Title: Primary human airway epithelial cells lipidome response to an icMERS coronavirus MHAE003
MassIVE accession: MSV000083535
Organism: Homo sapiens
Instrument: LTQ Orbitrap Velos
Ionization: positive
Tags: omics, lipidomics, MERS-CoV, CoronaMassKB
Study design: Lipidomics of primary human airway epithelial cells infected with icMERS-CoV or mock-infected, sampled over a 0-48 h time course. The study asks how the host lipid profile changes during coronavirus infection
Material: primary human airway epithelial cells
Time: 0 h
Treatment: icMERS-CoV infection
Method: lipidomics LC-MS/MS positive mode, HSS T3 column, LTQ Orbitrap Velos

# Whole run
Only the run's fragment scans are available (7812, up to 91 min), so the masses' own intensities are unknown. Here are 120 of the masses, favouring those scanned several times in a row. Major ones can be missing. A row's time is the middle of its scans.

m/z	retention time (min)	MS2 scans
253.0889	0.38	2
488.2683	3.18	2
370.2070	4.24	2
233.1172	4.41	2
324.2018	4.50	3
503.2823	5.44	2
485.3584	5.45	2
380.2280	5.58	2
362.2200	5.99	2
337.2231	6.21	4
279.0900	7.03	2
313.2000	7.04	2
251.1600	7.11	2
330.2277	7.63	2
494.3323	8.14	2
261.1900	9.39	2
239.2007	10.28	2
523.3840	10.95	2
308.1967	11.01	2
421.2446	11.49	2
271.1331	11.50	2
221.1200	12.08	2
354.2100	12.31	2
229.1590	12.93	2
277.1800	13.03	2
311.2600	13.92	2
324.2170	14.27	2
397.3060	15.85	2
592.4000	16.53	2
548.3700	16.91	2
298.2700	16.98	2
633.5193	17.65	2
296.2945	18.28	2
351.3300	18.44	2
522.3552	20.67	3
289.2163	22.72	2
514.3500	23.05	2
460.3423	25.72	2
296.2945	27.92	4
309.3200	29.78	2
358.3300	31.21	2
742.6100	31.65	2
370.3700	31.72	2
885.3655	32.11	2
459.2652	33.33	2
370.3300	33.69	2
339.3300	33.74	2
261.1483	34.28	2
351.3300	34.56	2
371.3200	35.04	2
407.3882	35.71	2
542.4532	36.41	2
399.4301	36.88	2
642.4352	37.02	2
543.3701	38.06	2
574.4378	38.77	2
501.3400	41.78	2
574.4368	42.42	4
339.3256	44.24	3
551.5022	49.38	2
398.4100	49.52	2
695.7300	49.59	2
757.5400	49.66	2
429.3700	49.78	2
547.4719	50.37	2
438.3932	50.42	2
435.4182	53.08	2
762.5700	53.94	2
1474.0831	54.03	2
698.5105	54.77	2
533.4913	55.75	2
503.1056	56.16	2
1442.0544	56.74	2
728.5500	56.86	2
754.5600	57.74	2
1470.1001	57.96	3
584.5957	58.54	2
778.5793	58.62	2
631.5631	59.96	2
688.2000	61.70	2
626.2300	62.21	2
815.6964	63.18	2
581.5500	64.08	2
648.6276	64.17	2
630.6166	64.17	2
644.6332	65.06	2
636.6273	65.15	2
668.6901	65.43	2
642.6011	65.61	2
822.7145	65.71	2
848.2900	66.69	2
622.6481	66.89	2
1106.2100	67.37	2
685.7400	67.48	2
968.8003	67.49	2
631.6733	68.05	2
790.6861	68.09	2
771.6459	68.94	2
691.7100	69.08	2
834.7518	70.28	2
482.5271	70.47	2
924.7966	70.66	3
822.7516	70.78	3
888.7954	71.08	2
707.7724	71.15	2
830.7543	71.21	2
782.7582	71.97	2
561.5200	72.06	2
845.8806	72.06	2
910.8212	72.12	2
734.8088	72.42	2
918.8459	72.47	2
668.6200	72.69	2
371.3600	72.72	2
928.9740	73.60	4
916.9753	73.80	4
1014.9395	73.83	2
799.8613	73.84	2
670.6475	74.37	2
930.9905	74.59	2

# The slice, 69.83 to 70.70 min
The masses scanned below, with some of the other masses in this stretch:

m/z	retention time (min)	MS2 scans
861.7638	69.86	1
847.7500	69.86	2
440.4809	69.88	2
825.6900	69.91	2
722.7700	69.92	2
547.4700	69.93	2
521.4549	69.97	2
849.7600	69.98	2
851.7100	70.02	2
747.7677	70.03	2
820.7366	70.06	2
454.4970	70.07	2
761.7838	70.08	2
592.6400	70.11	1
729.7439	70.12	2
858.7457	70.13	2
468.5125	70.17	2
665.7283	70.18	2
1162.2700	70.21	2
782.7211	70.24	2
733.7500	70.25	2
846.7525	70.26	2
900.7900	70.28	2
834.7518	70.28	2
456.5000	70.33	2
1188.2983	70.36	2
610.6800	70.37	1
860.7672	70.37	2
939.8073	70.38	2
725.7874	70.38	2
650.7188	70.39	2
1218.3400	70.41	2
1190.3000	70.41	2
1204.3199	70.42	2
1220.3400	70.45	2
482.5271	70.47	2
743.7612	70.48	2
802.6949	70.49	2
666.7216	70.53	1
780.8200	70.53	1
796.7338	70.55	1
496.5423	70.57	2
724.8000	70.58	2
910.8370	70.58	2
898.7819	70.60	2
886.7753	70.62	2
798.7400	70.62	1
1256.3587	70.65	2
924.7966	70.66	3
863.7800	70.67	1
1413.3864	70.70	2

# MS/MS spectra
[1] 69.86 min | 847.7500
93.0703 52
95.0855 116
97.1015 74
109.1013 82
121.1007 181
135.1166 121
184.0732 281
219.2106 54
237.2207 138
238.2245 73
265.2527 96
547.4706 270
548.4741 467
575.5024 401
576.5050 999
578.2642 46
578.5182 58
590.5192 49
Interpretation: By mass alone: 135.1166 C10H15+, 121.1007 C9H13+, 109.1013 C8H13+, 97.1015 C7H13+, 95.0855 C7H11+, 93.0703 C7H9+.

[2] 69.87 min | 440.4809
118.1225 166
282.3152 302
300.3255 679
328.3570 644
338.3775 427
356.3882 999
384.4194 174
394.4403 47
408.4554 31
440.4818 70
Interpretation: The ion is C29H62NO+. A better scan would help confirm this.
Assigned peaks:
  118.1225 = C6H16NO+
  282.3152 = C19H40N+
  300.3255 = C19H42NO+
  328.3570 = C21H46NO+
  338.3775 = C23H48N+
  356.3882 = C23H50NO+ (C6H12 lost)
  384.4194 = C25H54NO+ (C4H8 lost)
  394.4403 = C27H56N+ (C2H6O lost)
  440.4818 = precursor

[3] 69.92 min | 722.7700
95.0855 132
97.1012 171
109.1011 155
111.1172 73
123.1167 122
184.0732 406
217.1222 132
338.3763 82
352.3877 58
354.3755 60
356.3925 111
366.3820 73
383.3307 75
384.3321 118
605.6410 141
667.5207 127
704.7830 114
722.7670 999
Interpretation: By mass alone: 123.1167 C9H15+, 111.1172 C8H15+, 109.1011 C8H13+, 97.1012 C7H13+, 95.0855 C7H11+.

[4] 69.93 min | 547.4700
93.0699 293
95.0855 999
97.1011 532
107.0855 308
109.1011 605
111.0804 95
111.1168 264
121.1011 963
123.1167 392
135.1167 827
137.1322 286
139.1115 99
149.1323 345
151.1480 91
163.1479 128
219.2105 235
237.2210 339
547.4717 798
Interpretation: The ion is C35H63O4+. Likely class: Glycerolipids.
Assigned peaks:
  93.0699 = C7H9+
  95.0855 = C7H11+
  97.1011 = C7H13+
  107.0855 = C8H11+
  109.1011 = C8H13+
  111.0804 = C7H11O+
  111.1168 = C8H15+
  121.1011 = C9H13+
  123.1167 = C9H15+
  135.1167 = C10H15+
  137.1322 = C10H17+
  139.1115 = C9H15O+
  149.1323 = C11H17+
  151.1480 = C11H19+
  163.1479 = C12H19+
  219.2105 = C16H27+
  237.2210 = C16H29O+
  547.4717 = precursor

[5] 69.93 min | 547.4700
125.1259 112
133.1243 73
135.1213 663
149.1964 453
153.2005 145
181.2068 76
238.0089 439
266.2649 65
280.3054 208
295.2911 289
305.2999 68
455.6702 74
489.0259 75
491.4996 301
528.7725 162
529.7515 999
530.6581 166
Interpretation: Best ion formula, uncertain: C35H63O4+.

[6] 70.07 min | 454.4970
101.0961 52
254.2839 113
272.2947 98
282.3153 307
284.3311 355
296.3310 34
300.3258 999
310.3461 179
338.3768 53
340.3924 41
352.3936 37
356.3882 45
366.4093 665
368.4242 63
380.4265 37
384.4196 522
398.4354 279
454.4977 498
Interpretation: The ion is C30H64NO+.
Assigned peaks:
  101.0961 = C6H13O+
  254.2839 = C17H36N+
  272.2947 = C17H38NO+
  282.3153 = C19H40N+
  284.3311 = C19H42N+
  300.3258 = C19H42NO+
  310.3461 = C21H44N+
  338.3768 = C23H48N+
  340.3924 = C23H50N+
  356.3882 = C23H50NO+ (C7H14 lost)
  366.4093 = C25H52N+ (C5H12O lost)
  368.4242 = C25H54N+ (C5H10O lost)
  384.4196 = C25H54NO+ (C5H10 lost)
  398.4354 = C26H56NO+ (C4H8 lost)
  454.4977 = precursor

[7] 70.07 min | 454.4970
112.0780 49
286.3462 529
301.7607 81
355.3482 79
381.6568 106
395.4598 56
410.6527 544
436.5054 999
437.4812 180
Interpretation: The ion is C30H64NO+. A better scan would help confirm this. Much of the strong signal is not assigned to this ion.

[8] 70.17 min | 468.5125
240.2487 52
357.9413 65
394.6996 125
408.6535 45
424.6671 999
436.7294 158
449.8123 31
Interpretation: The ion is C31H66NO+. A better scan would help confirm this.

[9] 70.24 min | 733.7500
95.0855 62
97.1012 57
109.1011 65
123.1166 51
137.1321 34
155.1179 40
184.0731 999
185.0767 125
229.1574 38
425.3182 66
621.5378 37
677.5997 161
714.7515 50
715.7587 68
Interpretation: By mass alone: 123.1166 C9H15+, 109.1011 C8H13+, 97.1012 C7H13+, 95.0855 C7H11+.

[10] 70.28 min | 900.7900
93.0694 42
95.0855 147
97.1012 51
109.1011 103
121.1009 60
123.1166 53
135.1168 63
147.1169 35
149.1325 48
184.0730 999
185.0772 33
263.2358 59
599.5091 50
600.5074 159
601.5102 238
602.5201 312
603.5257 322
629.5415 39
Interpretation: By mass alone: 135.1168 C10H15+, 123.1166 C9H15+, 121.1009 C9H13+, 109.1011 C8H13+, 97.1012 C7H13+, 95.0855 C7H11+.

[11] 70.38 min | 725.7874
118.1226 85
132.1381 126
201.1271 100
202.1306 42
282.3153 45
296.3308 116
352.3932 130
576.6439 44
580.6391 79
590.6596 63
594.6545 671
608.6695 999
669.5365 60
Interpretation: By mass alone: 132.1381 C7H18NO+, 118.1226 C6H16NO+.

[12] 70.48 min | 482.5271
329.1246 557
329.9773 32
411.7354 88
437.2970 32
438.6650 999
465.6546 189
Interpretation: The ion is C32H68NO+. A better scan would help confirm this.

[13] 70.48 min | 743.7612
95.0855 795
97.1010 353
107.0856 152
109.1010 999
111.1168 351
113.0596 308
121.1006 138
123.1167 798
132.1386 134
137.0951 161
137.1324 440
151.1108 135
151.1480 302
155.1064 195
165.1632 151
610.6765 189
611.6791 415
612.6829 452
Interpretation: By mass alone: 165.1632 C12H21+, 151.1480 C11H19+, 137.1324 C10H17+, 132.1386 C7H18NO+, 123.1167 C9H15+, 121.1006 C9H13+, 111.1168 C8H15+, 109.1010 C8H13+, 107.0856 C8H11+, 97.1010 C7H13+, 95.0855 C7H11+.

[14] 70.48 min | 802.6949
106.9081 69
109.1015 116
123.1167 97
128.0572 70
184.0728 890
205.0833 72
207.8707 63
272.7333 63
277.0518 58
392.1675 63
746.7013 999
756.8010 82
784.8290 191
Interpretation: By mass alone: 123.1167 C9H15+, 109.1015 C8H13+.

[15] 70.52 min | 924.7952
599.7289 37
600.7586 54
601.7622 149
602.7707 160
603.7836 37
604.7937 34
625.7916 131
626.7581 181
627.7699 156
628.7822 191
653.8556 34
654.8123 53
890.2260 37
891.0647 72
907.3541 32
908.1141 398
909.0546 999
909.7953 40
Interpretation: Best ion formula, uncertain: C59H106NO6+. A better scan would help confirm this. Much of the strong signal is not assigned to this ion.

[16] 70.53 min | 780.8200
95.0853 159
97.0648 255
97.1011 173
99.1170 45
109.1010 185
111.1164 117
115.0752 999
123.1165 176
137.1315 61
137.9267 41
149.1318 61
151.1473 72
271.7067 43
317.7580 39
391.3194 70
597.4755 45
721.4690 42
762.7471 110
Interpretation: By mass alone: 149.1318 C11H17+, 123.1165 C9H15+, 111.1164 C8H15+, 109.1010 C8H13+, 97.1011 C7H13+, 95.0853 C7H11+.

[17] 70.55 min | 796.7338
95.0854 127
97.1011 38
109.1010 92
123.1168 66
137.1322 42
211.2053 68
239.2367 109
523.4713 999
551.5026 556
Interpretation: triacylglycerol; TG 46:0; C49H94O6; [M+NH4]+. Only the total of carbons and double bonds is known.
Assigned peaks:
  95.0854 = C7H11+
  109.1010 = C8H13+
  123.1168 = C9H15+
  137.1322 = C10H17+
  211.2053 = C14H27O+
  239.2367 = C16H31O+
  523.4713 = C33H63O4+
  551.5026 = C35H67O4+

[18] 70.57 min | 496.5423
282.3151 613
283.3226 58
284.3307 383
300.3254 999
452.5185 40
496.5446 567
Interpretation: Likely formula C33H70NO ([M]+, ion C33H70NO+).
Possible structures for C33H70NO [M]+ (probability):
  CCCCCCCCCCCCCCCC[N+](C)(CCO)CCCCCCCCCCCCCC (in silico), p=15%
  3-hydroxybutyl-methyl-di(tetradecyl)azanium, CCCCCCCCCCCCCC[N+](C)(CCCCCCCCCCCCCC)CCC(C)O, p=5%
  CCCCCCCCCCCCCCCC[N+](C)(CCCCCCCCCCCCCC)C(C)O (in silico), p=4%
  something else, p=76%
Assigned peaks:
  282.3151 = C19H40N+
  284.3307 = C19H42N+
  300.3254 = C19H42NO+
  452.5185 = C31H66N+ (C2H4O lost)
  496.5446 = precursor

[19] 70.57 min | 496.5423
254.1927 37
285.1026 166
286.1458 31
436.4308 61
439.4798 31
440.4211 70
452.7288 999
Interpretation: The ion is C33H70NO+. A better scan would help confirm this.

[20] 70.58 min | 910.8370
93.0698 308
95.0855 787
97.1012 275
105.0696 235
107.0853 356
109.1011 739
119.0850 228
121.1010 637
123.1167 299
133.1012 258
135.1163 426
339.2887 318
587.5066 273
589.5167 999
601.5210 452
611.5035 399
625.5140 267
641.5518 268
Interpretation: By mass alone: 135.1163 C10H15+, 133.1012 C10H13+, 123.1167 C9H15+, 121.1010 C9H13+, 119.0850 C9H11+, 109.1011 C8H13+, 107.0853 C8H11+, 105.0696 C8H9+, 97.1012 C7H13+, 95.0855 C7H11+, 93.0698 C7H9+.

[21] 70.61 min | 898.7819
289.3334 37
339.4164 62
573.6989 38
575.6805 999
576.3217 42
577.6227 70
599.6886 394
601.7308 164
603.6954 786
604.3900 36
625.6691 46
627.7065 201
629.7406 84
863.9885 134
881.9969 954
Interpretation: Best ion formula, uncertain: C57H104NO6+.

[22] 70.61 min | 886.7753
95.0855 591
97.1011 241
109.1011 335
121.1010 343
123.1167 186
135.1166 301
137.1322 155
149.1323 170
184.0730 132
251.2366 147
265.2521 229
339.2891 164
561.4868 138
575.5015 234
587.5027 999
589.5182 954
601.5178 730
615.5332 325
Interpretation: By mass alone: 149.1323 C11H17+, 137.1322 C10H17+, 135.1166 C10H15+, 123.1167 C9H15+, 121.1010 C9H13+, 109.1011 C8H13+, 97.1011 C7H13+, 95.0855 C7H11+.

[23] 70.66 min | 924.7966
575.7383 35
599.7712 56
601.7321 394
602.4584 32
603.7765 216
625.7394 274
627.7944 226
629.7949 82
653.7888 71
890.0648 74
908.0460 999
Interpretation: Best ion formula, uncertain: C59H106NO6+.

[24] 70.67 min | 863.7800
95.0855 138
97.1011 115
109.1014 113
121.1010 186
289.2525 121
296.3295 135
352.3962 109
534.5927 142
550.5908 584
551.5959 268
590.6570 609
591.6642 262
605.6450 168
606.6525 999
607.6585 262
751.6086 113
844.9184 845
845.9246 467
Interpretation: By mass alone: 121.1010 C9H13+, 109.1014 C8H13+, 97.1011 C7H13+, 95.0855 C7H11+.

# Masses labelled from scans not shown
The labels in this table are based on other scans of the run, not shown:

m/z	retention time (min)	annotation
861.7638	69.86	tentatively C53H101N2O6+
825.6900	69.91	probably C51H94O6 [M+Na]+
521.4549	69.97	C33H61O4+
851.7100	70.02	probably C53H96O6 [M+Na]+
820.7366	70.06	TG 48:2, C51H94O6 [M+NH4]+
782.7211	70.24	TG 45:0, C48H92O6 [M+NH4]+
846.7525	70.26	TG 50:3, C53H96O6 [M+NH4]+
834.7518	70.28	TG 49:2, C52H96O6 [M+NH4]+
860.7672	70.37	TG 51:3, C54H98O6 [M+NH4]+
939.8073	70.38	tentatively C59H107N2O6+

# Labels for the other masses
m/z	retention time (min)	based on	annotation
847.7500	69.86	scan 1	unassigned
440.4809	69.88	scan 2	probably C29H62NO+
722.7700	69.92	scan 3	unassigned
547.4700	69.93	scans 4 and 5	C35H63O4+
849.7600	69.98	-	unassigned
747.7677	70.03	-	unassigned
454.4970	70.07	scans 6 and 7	C30H64NO+
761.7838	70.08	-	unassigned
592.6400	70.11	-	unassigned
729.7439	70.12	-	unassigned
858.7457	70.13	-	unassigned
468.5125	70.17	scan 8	probably C31H66NO+
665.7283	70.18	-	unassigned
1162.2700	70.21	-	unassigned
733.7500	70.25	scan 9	unassigned
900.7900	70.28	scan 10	unassigned
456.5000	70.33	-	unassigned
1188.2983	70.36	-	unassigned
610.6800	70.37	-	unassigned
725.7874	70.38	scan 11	unassigned
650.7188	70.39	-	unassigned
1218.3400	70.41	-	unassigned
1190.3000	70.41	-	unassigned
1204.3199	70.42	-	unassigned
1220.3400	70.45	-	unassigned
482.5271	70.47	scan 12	probably C32H68NO+
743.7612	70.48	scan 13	unassigned
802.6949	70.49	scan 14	unassigned
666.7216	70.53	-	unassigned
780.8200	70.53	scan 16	unassigned
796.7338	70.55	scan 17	TG 46:0, C49H94O6 [M+NH4]+
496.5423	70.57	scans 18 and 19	probably C33H70NO [M]+
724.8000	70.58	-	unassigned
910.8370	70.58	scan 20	unassigned
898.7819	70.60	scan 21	tentatively C57H104NO6+
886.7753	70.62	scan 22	unassigned
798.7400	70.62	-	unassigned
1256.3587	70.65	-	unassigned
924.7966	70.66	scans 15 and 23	tentatively C59H106NO6+ (the spectrum may be mixed)
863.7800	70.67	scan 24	unassigned
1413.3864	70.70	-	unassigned